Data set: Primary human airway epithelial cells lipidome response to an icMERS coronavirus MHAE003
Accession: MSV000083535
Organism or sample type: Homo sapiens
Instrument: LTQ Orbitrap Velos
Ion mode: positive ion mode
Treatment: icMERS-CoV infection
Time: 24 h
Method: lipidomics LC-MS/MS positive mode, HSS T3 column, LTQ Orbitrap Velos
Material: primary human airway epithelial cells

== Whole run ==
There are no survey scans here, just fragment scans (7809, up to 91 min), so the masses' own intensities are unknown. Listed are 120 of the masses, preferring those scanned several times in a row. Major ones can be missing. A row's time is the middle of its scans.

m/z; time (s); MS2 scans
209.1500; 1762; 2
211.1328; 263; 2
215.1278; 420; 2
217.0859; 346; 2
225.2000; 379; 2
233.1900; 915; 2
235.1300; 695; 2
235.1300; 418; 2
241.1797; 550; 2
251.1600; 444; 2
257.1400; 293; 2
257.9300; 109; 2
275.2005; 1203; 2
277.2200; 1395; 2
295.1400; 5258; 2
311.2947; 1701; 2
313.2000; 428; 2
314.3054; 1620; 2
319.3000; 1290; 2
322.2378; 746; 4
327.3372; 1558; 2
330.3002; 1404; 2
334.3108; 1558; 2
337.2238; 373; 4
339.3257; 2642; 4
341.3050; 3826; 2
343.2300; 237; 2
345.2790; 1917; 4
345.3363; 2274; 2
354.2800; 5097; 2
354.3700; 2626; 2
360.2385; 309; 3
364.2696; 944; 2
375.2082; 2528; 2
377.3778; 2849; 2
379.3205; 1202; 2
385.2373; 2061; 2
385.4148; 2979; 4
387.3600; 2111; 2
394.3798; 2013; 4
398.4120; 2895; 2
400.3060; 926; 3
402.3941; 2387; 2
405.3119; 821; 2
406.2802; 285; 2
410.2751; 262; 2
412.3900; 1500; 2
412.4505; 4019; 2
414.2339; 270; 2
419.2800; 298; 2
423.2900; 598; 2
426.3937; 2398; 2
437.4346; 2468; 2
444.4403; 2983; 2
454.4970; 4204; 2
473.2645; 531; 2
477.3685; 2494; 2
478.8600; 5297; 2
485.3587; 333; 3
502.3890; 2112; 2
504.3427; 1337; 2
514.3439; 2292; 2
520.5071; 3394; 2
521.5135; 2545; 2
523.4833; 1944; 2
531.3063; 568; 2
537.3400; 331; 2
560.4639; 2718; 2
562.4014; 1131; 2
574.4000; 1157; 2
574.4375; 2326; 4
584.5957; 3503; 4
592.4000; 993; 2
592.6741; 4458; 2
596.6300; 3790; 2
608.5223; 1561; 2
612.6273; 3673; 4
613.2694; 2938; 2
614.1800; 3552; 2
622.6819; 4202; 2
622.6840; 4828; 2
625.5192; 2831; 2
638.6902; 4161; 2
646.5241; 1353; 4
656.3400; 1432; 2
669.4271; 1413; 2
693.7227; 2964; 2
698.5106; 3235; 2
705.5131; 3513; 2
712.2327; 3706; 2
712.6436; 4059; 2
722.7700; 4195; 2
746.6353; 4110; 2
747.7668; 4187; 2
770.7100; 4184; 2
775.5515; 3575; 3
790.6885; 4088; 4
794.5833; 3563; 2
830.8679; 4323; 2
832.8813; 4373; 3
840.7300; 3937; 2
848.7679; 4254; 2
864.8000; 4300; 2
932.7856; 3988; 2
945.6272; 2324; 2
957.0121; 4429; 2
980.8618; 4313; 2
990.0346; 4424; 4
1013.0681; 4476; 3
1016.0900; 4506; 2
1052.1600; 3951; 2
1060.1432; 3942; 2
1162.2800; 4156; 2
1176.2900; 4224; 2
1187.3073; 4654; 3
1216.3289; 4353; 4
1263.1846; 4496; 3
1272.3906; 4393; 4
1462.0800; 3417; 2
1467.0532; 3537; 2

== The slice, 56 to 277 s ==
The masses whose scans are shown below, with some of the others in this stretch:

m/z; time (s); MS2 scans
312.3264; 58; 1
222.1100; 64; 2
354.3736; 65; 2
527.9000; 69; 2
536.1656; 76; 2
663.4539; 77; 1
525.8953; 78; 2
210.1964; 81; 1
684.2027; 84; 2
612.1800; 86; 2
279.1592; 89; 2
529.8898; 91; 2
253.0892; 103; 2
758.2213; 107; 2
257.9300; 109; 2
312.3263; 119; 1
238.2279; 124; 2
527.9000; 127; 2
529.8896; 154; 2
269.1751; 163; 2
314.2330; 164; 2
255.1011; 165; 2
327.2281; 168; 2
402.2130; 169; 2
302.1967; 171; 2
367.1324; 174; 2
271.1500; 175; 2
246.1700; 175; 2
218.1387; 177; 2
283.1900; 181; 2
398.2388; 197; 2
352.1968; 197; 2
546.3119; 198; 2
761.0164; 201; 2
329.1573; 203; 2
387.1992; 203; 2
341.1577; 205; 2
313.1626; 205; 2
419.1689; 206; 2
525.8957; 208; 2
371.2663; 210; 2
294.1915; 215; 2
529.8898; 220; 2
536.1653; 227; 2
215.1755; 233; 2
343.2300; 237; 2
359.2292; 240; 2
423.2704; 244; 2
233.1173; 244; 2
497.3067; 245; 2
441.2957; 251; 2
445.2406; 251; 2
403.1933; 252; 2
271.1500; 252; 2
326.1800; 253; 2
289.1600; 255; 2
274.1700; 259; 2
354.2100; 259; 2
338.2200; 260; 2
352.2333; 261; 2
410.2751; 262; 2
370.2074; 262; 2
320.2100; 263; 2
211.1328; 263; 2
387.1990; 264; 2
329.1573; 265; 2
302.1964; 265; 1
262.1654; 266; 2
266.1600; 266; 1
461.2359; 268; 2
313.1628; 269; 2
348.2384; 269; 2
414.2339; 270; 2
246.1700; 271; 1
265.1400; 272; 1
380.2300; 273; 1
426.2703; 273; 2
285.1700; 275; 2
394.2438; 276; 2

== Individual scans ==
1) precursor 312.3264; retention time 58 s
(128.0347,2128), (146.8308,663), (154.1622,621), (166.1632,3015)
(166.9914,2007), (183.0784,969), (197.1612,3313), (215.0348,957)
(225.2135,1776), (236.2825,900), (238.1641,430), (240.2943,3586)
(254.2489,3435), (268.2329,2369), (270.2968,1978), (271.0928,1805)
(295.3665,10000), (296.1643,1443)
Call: Ion formula probably C20H42NO+. This scan alone may not settle the call. Much of the strong signal is not assigned to this ion.

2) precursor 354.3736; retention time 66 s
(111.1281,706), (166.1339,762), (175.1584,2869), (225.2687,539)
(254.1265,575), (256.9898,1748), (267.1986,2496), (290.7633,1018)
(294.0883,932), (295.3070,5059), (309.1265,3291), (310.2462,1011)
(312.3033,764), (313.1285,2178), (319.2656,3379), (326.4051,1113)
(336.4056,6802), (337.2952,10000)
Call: Likely siloxane background ion. This scan alone may not settle the call. (p = 0.93)

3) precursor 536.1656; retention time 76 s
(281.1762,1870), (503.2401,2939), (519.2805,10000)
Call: Likely siloxane background ion. This scan alone may not settle the call. (p = 0.93)

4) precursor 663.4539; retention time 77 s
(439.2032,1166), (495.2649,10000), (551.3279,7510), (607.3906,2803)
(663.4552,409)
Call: Likely Tris(2,4-di-tert-butylphenyl)phosphate, CC(C)(C)c1ccc(OP(=O)(Oc2ccc(C(C)(C)C)cc2C(C)(C)C)Oc2ccc(C(C)(C)C)cc2C(C)(C)C)c(C(C)(C)C)c1 (C42H63O4P, [M+H]+). (p = 0.80). Class: Organic phosphoric acids and derivatives.
Possible structures for C42H63O4P [M+H]+ (probability):
0.80 Tris(2,4-di-tert-butylphenyl)phosphate, CC(C)(C)c1ccc(OP(=O)(Oc2ccc(C(C)(C)C)cc2C(C)(C)C)Oc2ccc(C(C)(C)C)cc2C(C)(C)C)c(C(C)(C)C)c1
0.04 tris(3,5-ditert-butylphenyl) phosphate, CC(C)(C)c1cc(OP(=O)(Oc2cc(C(C)(C)C)cc(C(C)(C)C)c2)Oc2cc(C(C)(C)C)cc(C(C)(C)C)c2)cc(C(C)(C)C)c1
0.16 other
Fragment ions:
663.4552 C42H64O4P+ (precursor)
607.3906 C38H56O4P+
551.3279 C34H48O4P+
495.2649 C30H40O4P+
439.2032 C26H32O4P+

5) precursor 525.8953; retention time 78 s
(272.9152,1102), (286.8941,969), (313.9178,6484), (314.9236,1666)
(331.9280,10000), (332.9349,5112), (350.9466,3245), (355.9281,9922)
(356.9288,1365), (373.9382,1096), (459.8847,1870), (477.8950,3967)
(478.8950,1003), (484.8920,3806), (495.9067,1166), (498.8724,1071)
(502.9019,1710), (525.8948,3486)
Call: Likely inorganic or metal-containing ion. (p = 0.80)

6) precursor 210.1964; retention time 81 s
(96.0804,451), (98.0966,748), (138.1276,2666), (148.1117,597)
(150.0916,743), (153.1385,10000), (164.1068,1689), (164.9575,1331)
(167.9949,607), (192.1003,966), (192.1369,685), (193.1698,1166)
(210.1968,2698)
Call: Ion C12H24N3+, likely [M+H]+ of C12H23N3; structure open. This scan alone may not settle the call. (p = 0.76).
Fragment ions:
210.1968 C12H24N3+ (precursor)
193.1698 C12H21N2+
153.1385 C9H17N2+
138.1276 C9H16N+
98.0966 C6H12N+
96.0804 C6H10N+

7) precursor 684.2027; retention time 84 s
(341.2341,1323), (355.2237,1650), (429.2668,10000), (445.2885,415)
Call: Likely siloxane background ion. This scan alone may not settle the call. (p = 0.93)

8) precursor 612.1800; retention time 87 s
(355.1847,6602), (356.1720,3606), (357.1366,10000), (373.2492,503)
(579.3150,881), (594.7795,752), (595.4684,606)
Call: Likely siloxane background ion. This scan alone may not settle the call. (p = 0.84)

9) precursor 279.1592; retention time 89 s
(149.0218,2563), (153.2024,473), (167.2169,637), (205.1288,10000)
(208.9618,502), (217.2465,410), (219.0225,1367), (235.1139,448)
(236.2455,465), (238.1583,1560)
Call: Ion formula probably C16H23O4+. Much of the strong signal is not assigned to this ion.

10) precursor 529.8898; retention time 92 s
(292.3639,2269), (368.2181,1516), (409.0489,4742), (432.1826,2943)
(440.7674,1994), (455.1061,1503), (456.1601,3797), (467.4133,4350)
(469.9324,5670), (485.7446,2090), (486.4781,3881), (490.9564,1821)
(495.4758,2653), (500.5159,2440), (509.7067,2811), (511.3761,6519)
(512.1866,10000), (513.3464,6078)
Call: Likely inorganic or metal-containing ion. This scan alone may not settle the call. (p = 0.78)

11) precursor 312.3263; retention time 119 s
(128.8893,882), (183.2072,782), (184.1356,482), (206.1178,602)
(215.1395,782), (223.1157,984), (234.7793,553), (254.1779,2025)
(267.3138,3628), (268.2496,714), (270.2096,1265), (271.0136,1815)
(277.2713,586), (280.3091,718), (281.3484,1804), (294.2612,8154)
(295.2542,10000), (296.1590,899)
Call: Ion formula probably C20H42NO+. This scan alone may not settle the call. Much of the strong signal is not assigned to this ion.

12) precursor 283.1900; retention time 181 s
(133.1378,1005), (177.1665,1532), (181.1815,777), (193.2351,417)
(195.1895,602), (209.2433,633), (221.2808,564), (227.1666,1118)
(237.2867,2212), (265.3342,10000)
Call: Composition C16H27O4+; not identified further. This scan alone may not settle the call. Much of the strong signal is not assigned to this ion.

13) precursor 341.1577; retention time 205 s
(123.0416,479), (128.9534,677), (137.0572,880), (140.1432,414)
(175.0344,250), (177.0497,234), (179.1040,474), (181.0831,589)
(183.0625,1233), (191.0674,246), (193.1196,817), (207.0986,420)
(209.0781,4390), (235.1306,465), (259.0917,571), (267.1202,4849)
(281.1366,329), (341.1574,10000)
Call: Ion formula probably C15H26NaO7+. (p = 0.51).
Fragment ions:
341.1574 C15H26NaO7+ (precursor)
281.1366 C13H22NaO5+
267.1202 C12H20NaO5+
235.1306 C12H20NaO3+
209.0781 C9H14NaO4+
207.0986 C10H16NaO3+
193.1196 C10H18NaO2+
191.0674 C9H12NaO3+
183.0625 C7H12NaO4+
181.0831 C8H14NaO3+
179.1040 C9H16NaO2+
137.0572 C6H10NaO2+
123.0416 C5H8NaO2+

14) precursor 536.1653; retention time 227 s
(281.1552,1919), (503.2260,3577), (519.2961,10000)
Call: Likely siloxane background ion. This scan alone may not settle the call. (p = 0.93)

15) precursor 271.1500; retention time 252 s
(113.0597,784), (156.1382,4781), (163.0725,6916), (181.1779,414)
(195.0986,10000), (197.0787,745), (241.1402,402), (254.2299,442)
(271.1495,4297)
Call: Not annotated.

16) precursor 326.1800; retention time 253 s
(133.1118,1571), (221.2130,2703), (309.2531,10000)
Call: Composition C13H28NO8+; not identified further. This scan alone may not settle the call. Much of the strong signal is not assigned to this ion.

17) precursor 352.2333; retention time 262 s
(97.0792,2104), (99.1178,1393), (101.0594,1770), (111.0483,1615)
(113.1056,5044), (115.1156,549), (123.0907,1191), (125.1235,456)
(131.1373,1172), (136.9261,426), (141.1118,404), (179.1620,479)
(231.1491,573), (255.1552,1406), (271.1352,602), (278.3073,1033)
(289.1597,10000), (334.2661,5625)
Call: Composition C16H34NO7+; not identified further. This scan alone may not settle the call. Much of the strong signal is not assigned to this ion.

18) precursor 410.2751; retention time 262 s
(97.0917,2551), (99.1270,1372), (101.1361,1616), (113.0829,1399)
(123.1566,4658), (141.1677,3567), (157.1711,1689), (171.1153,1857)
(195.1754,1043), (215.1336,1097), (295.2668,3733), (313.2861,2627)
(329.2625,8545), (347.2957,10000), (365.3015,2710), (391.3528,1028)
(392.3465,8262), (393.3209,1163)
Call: Ion formula probably C19H40NO8+. This scan alone may not settle the call. Much of the strong signal is not assigned to this ion.

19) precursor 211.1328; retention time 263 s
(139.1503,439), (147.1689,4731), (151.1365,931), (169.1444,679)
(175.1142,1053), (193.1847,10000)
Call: Composition C12H19O3+; not identified further. This scan alone may not settle the call. Much of the strong signal is not assigned to this ion.

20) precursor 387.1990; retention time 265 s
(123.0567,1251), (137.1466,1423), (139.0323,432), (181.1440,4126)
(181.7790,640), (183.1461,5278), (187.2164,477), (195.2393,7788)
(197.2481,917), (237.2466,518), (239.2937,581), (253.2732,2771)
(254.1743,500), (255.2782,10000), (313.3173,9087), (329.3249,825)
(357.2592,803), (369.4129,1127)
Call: Ion formula probably C17H32NaO8+. This scan alone may not settle the call. Much of the strong signal is not assigned to this ion.

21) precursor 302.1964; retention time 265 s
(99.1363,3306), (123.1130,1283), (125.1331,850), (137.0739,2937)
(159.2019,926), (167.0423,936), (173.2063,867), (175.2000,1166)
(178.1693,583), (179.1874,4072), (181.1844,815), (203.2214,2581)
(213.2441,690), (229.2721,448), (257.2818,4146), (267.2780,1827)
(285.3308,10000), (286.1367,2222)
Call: Ion formula probably C15H28NO5+. This scan alone may not settle the call. Much of the strong signal is not assigned to this ion.

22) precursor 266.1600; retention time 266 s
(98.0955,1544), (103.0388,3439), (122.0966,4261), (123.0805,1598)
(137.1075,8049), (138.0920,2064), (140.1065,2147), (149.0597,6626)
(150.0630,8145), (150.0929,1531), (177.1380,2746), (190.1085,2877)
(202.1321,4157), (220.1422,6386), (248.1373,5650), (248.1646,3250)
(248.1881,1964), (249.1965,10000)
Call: Small ions: 137.1075 C8H13N2+, 103.0388 C4H7O3+, 98.0955 C6H12N+.

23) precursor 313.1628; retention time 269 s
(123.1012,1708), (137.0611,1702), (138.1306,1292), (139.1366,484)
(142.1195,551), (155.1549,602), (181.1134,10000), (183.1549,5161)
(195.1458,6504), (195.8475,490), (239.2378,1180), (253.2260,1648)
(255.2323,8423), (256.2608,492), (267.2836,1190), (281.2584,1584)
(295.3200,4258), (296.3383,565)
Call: Ion formula probably C14H26NaO6+. This scan alone may not settle the call. Much of the strong signal is not assigned to this ion.

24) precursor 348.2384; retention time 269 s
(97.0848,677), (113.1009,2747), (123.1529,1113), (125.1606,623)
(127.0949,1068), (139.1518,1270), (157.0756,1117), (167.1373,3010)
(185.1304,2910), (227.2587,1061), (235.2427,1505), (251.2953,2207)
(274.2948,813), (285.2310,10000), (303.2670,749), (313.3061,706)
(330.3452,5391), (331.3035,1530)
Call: Ion formula probably C17H34NO6+. This scan alone may not settle the call. Much of the strong signal is not assigned to this ion.

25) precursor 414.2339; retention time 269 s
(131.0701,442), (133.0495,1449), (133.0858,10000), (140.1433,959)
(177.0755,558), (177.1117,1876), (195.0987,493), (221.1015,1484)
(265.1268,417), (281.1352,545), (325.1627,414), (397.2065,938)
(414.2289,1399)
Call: Small ions: 140.1433 C9H18N+.

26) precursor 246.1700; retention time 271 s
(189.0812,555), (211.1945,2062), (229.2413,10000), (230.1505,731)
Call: Ion formula probably C12H24NO4+. Much of the strong signal is not assigned to this ion.

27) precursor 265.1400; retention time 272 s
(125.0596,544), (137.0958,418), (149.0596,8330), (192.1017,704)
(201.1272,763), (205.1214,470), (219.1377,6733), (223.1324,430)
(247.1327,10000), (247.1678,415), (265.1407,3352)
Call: Ion formula probably C10H21N2O6+. The call may need more than this one scan.

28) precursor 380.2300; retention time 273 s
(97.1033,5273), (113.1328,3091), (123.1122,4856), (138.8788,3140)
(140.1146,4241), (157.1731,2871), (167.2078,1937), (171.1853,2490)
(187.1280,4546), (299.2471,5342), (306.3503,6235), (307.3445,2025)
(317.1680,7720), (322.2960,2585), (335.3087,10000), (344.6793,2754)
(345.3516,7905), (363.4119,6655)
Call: Small ions: 171.1853 C10H23N2+, 113.1328 C8H17+.

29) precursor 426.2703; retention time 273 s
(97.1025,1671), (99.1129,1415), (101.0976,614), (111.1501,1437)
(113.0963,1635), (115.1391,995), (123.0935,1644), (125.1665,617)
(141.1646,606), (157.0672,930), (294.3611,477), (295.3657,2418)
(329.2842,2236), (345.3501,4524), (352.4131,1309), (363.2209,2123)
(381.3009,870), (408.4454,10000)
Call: Ion formula probably C19H40NO9+. This scan alone may not settle the call. Much of the strong signal is not assigned to this ion.

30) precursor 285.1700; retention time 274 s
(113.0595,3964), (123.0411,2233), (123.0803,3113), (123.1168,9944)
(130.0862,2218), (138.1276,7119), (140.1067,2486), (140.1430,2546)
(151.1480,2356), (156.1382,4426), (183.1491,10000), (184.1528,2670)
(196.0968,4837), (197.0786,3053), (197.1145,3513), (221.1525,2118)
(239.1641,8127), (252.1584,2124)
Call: Losses from the precursor: CH2O2 to 239.1641, C6H10O5 to 123.1168. Small ions: 151.1480 C11H19+, 140.1430 C9H18N+, 138.1276 C9H16N+, 123.1168 C9H15+.

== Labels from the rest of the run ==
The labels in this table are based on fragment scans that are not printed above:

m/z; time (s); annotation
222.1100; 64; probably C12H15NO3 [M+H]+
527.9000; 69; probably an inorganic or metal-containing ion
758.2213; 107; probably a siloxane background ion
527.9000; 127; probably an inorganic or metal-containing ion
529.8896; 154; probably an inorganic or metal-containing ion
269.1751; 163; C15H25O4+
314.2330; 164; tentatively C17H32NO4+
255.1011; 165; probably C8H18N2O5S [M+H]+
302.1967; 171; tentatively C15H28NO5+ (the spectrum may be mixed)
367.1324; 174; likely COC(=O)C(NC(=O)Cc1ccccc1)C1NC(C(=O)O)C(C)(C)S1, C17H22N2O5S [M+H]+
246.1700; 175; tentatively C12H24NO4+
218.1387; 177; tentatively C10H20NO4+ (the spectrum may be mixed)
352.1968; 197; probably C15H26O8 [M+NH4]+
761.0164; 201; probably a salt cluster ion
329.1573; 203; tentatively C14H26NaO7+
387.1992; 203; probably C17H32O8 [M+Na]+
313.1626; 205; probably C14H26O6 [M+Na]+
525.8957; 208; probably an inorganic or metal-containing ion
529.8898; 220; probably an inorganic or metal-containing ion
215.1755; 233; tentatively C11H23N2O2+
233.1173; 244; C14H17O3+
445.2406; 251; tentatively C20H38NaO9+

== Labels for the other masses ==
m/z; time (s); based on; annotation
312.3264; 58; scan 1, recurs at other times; tentatively C20H42NO+ (the spectrum may be mixed) (perhaps background, or a peak's tail)
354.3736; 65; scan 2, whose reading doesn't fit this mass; no label
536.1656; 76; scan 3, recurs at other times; probably a siloxane background ion (perhaps background, or a peak's tail)
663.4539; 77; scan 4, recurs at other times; likely Tris(2,4-di-tert-butylphenyl)phosphate, C42H63O4P [M+H]+, usually a lab contaminant (perhaps background, or a peak's tail)
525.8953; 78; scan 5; probably an inorganic or metal-containing ion
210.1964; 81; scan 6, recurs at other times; probably C12H23N3 [M+H]+ (perhaps background, or a peak's tail)
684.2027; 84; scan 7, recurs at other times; probably a siloxane background ion (perhaps background, or a peak's tail)
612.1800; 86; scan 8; probably a siloxane background ion
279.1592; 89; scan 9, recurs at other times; tentatively C16H23O4+ (the spectrum may be mixed) (perhaps background, or a peak's tail)
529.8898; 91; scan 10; probably an inorganic or metal-containing ion
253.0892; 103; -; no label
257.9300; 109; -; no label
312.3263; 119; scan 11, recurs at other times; tentatively C20H42NO+ (the spectrum may be mixed) (perhaps background, or a peak's tail)
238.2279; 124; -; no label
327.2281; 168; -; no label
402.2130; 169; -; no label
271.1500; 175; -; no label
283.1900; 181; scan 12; probably C16H27O4+ (the spectrum may be mixed)
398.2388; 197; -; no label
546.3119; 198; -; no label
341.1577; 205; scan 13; tentatively C15H26NaO7+
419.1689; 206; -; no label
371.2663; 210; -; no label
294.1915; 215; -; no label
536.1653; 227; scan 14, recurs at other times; probably a siloxane background ion (perhaps background, or a peak's tail)
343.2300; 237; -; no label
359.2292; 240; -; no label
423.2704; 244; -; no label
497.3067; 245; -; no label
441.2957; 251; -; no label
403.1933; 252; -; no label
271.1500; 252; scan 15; no label
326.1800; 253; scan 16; probably C13H28NO8+ (the spectrum may be mixed)
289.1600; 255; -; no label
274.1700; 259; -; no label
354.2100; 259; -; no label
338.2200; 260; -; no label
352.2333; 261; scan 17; probably C16H34NO7+ (the spectrum may be mixed)
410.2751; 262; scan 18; tentatively C19H40NO8+ (the spectrum may be mixed)
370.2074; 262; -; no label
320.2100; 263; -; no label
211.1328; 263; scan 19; probably C12H19O3+ (the spectrum may be mixed)
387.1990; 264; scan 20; tentatively C17H32NaO8+ (the spectrum may be mixed)
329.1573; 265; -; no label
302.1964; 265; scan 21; tentatively C15H28NO5+ (the spectrum may be mixed)
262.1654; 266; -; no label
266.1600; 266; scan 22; no label
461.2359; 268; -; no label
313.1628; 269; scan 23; tentatively C14H26NaO6+ (the spectrum may be mixed)
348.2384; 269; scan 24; tentatively C17H34NO6+ (the spectrum may be mixed)
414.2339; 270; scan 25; no label
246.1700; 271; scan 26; tentatively C12H24NO4+ (the spectrum may be mixed)
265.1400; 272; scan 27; tentatively C10H21N2O6+
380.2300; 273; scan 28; no label
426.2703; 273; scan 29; tentatively C19H40NO9+ (the spectrum may be mixed)
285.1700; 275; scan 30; no label
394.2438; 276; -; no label